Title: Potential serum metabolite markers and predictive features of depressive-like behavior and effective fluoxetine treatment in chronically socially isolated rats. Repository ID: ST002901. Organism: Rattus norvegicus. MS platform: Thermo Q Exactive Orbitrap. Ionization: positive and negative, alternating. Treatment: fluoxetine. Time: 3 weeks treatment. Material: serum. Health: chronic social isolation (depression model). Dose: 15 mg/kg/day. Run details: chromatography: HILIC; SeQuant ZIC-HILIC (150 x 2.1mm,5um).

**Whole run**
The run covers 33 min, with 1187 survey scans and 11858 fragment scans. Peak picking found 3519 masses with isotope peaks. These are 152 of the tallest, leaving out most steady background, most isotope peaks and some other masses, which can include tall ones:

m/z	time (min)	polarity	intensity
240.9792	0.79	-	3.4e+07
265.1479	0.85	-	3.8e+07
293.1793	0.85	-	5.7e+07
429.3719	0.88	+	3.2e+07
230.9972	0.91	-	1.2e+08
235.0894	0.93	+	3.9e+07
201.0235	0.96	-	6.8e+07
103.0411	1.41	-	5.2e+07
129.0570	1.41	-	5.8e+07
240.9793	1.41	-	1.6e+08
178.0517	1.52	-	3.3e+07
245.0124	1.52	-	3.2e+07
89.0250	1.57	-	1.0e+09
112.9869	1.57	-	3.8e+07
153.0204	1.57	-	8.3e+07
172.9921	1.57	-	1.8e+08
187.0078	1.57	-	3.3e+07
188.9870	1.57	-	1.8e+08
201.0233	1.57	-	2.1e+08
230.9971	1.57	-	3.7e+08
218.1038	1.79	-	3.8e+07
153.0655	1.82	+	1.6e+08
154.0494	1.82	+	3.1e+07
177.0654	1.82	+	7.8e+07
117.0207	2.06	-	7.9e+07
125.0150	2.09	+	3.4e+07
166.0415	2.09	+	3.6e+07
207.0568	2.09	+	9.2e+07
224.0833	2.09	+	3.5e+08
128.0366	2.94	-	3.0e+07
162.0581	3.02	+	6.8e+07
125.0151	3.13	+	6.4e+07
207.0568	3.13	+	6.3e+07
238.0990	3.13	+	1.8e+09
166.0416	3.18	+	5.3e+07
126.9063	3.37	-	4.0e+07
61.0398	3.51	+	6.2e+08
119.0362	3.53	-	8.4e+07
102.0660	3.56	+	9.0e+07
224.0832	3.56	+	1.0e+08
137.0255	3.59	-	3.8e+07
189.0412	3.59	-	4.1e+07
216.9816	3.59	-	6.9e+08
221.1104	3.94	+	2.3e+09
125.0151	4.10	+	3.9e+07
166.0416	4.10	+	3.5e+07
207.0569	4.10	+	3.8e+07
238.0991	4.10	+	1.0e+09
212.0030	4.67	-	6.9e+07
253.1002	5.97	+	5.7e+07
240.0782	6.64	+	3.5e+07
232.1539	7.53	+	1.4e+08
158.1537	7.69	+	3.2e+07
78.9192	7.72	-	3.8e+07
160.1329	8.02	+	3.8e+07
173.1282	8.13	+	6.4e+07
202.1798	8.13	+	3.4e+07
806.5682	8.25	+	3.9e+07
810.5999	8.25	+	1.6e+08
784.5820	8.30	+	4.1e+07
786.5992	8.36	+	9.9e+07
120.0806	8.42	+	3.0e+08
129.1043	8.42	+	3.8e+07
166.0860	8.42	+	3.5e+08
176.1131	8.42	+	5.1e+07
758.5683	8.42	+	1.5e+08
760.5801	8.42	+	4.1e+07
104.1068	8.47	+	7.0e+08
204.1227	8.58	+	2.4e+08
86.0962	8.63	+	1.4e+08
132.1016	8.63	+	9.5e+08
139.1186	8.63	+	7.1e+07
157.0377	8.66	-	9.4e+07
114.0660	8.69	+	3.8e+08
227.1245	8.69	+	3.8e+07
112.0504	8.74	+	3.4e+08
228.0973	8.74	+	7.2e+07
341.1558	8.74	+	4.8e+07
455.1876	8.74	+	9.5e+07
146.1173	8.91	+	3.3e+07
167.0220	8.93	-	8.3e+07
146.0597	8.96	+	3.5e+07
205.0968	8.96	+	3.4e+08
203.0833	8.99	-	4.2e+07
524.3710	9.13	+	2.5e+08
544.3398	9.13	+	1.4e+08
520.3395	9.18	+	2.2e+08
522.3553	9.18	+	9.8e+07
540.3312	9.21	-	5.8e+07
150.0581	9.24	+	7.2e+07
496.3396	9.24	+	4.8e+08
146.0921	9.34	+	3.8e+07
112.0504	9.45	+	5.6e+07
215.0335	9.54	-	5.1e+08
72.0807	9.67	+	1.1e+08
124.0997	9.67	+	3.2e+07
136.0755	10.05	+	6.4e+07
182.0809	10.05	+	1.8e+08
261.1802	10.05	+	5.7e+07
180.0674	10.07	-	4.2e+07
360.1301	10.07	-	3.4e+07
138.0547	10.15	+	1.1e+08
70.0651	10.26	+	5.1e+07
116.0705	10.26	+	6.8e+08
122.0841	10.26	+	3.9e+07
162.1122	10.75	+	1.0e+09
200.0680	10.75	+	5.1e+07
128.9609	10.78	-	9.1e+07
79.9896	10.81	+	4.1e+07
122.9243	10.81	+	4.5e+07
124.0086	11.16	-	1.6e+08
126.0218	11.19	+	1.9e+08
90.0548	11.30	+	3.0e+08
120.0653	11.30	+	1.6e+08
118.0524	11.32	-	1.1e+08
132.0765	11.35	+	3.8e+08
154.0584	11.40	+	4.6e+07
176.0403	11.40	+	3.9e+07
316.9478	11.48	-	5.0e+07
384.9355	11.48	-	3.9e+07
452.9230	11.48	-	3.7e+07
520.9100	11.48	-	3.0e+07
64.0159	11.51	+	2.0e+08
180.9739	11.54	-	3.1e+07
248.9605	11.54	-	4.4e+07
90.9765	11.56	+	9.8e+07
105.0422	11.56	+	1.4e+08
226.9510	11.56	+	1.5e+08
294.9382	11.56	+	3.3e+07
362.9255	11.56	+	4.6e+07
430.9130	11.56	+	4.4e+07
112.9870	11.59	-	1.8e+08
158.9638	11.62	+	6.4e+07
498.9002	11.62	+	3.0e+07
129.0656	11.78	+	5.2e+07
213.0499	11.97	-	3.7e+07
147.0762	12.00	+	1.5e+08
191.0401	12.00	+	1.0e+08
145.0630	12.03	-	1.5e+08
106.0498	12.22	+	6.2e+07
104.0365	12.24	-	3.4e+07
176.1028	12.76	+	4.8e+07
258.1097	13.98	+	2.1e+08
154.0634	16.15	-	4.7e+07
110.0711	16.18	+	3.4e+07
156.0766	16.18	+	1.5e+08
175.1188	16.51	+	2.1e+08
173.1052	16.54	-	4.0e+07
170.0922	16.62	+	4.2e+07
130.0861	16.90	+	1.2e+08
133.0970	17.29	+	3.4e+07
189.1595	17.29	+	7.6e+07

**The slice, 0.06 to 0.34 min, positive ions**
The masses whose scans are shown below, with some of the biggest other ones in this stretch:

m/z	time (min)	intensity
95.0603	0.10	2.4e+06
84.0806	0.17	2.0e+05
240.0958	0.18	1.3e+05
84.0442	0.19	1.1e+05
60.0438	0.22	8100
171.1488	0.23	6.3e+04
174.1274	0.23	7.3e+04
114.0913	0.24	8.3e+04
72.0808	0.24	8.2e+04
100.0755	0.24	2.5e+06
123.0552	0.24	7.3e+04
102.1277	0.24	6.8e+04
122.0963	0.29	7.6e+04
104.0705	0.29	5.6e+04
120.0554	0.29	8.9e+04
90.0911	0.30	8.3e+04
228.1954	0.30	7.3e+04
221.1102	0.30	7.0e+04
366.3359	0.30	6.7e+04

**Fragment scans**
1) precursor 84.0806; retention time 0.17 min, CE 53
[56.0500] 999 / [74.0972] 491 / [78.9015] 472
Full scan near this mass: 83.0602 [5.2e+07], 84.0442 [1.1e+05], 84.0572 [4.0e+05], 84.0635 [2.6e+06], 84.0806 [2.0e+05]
Likely formula C5H9N ([M+H]+, ion C5H10N+). Confidence 0.77. The spectrum may be mixed.
Chance of each structure for C5H9N [M+H]+: Pentanenitrile, CCCCC#N: 0.17 | 2-Methylbutyronitrile, CCC(C)C#N: 0.05 | other: 0.78
Peak formulas, by exact mass: 56.0500: C3H6N+ loss of C2H4

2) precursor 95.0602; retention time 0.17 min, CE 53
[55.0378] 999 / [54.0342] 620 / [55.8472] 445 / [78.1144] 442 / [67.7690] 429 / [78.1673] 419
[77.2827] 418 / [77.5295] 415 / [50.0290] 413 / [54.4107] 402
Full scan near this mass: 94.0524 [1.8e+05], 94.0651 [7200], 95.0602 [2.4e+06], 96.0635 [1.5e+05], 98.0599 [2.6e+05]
Best ion formula, uncertain: C5H7N2+. Much of the strong signal is not assigned to this ion.

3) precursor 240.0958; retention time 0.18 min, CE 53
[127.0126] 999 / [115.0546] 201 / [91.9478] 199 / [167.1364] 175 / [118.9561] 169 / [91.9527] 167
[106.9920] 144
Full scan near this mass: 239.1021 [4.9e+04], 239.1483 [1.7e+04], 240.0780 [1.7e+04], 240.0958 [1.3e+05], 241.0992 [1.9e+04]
Ion formula C13H17ClNO+; adduct and structure open. The selected precursor is its M+2 isotope peak.

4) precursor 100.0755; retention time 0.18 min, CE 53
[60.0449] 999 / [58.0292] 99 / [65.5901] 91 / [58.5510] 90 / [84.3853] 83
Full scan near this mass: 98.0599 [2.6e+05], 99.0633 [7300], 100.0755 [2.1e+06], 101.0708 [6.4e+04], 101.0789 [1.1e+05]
Ion formula C5H10NO+; adduct and structure open. Confidence 0.99.
Peak formulas, by exact mass: 60.0449: C2H6NO+ loss of C3H4 | 58.0292: C2H4NO+ loss of C3H6

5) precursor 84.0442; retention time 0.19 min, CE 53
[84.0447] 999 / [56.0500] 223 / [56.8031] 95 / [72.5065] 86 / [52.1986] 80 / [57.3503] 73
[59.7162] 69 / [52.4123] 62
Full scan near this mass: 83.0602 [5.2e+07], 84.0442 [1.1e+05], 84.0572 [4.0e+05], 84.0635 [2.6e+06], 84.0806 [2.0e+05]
Ion formula C4H6NO+; adduct and structure open. This scan alone may not settle the call. The spectrum may be mixed.

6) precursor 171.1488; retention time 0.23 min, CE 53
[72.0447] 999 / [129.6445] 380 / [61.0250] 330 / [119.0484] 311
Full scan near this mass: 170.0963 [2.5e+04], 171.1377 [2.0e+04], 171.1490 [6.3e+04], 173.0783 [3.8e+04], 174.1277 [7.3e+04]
Likely formula C9H18N2O ([M+H]+, ion C9H19N2O+). Much of the strong signal is not assigned to this ion.

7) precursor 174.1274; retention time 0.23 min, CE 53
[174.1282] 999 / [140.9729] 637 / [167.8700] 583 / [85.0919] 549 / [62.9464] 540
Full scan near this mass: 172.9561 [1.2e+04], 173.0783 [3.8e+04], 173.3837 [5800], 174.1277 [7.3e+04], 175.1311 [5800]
Best ion formula, uncertain: C12H16N+. This scan alone may not settle the call. Much of the strong signal is not assigned to this ion.

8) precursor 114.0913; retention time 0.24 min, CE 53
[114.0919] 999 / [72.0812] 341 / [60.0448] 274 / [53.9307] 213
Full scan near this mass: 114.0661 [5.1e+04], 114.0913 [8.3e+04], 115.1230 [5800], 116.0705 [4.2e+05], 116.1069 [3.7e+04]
Likely formula C6H11NO ([M+H]+, ion C6H12NO+). Confidence 0.73.
Chance of each structure for C6H11NO [M+H]+: 1-(2,3-dimethylaziridin-1-yl)ethanone, CC(=O)N1C(C)C1C: 0.06 | N-acetylpyrrolidine, CC(=O)N1CCCC1: 0.05 | N-but-3-enylacetamide, C=CCCNC(C)=O: 0.04 | other: 0.85
Peak formulas, by exact mass: 114.0919: C6H12NO+ precursor | 72.0812: C4H10N+ loss of C2H2O | 60.0448: C2H6NO+ loss of C4H6

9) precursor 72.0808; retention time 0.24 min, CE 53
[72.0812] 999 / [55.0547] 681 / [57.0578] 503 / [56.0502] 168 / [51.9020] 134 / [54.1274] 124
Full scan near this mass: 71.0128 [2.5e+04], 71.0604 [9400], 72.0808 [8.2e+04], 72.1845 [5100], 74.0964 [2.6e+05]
Likely formula C4H9N ([M+H]+, ion C4H10N+). Confidence 0.84.
Peak formulas, by exact mass: 72.0812: C4H10N+ precursor | 56.0502: C3H6N+ loss of CH4 | 55.0547: C4H7+ loss of NH3

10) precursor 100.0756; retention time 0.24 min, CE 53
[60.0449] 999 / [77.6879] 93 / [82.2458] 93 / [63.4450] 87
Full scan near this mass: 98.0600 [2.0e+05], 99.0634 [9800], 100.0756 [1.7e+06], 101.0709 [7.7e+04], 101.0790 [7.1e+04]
Ion formula C5H10NO+; adduct and structure open. This scan alone may not settle the call. Confidence 0.97.
Peak formulas, by exact mass: 60.0449: C2H6NO+ loss of C3H4

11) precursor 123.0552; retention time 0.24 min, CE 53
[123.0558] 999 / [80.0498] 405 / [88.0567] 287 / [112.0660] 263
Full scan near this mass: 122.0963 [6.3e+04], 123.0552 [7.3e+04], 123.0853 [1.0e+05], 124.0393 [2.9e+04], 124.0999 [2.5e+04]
Likely formula C6H6N2O ([M+H]+, ion C6H7N2O+). The spectrum may be mixed.

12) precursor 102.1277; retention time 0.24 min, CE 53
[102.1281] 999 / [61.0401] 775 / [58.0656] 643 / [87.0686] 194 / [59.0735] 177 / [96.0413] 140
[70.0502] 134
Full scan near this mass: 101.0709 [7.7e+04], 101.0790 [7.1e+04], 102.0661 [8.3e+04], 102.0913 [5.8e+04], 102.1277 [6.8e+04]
Likely formula C6H15N ([M+H]+, ion C6H16N+). The spectrum may be mixed.

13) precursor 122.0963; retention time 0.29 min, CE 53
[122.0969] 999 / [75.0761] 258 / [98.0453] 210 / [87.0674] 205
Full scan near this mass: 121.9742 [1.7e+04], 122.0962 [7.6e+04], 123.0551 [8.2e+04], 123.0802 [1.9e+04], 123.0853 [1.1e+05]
Best ion formula, uncertain: C8H12N+.

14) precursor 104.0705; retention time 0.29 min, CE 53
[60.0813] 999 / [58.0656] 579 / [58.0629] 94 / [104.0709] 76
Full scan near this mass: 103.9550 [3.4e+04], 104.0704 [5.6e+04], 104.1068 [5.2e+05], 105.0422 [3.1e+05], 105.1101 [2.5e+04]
Ion formula C4H10NO2+; adduct and structure open. Confidence 1.00. The spectrum may be mixed.
Peak formulas, by exact mass: 104.0709: C4H10NO2+ precursor | 60.0813: C3H10N+ loss of CO2 | 58.0656: C3H8N+ loss of CH2O2

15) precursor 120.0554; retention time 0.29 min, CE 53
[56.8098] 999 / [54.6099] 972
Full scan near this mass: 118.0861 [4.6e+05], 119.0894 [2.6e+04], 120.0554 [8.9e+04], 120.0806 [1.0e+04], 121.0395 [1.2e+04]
Ion formula C6H6N3+; adduct and structure open. This scan alone may not settle the call. Much of the strong signal is not assigned to this ion.

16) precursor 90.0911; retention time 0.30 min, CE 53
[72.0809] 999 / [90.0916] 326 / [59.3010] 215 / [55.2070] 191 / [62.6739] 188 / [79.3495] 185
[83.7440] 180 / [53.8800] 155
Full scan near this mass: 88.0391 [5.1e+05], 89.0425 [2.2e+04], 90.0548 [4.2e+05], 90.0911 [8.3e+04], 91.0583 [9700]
Ion formula C4H12NO+; adduct and structure open. This scan alone may not settle the call. The spectrum may be mixed.

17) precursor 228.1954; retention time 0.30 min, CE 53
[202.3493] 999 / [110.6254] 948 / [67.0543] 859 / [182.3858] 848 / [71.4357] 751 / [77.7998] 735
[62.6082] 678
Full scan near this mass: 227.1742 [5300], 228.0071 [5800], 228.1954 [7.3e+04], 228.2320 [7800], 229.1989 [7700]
Ion formula C13H26NO2+; adduct and structure open. This scan alone may not settle the call. Much of the strong signal is not assigned to this ion.

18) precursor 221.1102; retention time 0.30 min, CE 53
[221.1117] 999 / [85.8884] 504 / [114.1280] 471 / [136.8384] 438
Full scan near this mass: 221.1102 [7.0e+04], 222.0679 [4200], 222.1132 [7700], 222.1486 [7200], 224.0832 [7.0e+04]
Best ion formula, uncertain: C12H17N2S+.

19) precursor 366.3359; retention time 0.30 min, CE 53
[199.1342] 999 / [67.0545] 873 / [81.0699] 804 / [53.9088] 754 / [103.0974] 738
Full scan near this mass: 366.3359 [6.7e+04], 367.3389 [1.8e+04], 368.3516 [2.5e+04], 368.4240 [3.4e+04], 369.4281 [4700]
Best ion formula, uncertain: C23H44NO2+. This scan alone may not settle the call.

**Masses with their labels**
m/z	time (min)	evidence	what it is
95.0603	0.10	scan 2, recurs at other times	tentatively C5H7N2+ (the spectrum may be mixed) (perhaps background, or a peak's tail)
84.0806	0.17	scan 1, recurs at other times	probably C5H9N [M+H]+ (the spectrum may be mixed) (perhaps background, or a peak's tail)
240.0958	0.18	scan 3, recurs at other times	perhaps an isotope peak of C13H17ClNO+ (perhaps background, or a peak's tail)
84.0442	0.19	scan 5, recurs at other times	probably C4H6NO+ (the spectrum may be mixed) (perhaps background, or a peak's tail)
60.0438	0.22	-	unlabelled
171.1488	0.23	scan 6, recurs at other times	probably C9H18N2O [M+H]+ (the spectrum may be mixed) (perhaps background, or a peak's tail)
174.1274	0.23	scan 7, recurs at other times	tentatively C12H16N+ (the spectrum may be mixed) (perhaps background, or a peak's tail)
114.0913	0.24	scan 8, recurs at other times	probably C6H11NO [M+H]+ (perhaps background, or a peak's tail)
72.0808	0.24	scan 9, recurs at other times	probably C4H9N [M+H]+ (perhaps background, or a peak's tail)
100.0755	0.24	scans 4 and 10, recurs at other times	C5H10NO+ (perhaps background, or a peak's tail)
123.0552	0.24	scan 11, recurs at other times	probably C6H6N2O [M+H]+ (the spectrum may be mixed) (perhaps background, or a peak's tail)
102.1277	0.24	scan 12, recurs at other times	probably C6H15N [M+H]+ (the spectrum may be mixed) (perhaps background, or a peak's tail)
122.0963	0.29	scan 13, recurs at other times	tentatively C8H12N+ (perhaps background, or a peak's tail)
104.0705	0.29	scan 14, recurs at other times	C4H10NO2+ (the spectrum may be mixed) (perhaps background, or a peak's tail)
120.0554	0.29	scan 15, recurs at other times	probably C6H6N3+ (the spectrum may be mixed) (perhaps background, or a peak's tail)
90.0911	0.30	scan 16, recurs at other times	probably C4H12NO+ (the spectrum may be mixed) (perhaps background, or a peak's tail)
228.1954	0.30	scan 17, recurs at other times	probably C13H26NO2+ (the spectrum may be mixed) (perhaps background, or a peak's tail)
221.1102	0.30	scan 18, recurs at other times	tentatively C12H17N2S+ (perhaps background, or a peak's tail)
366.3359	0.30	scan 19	tentatively C23H44NO2+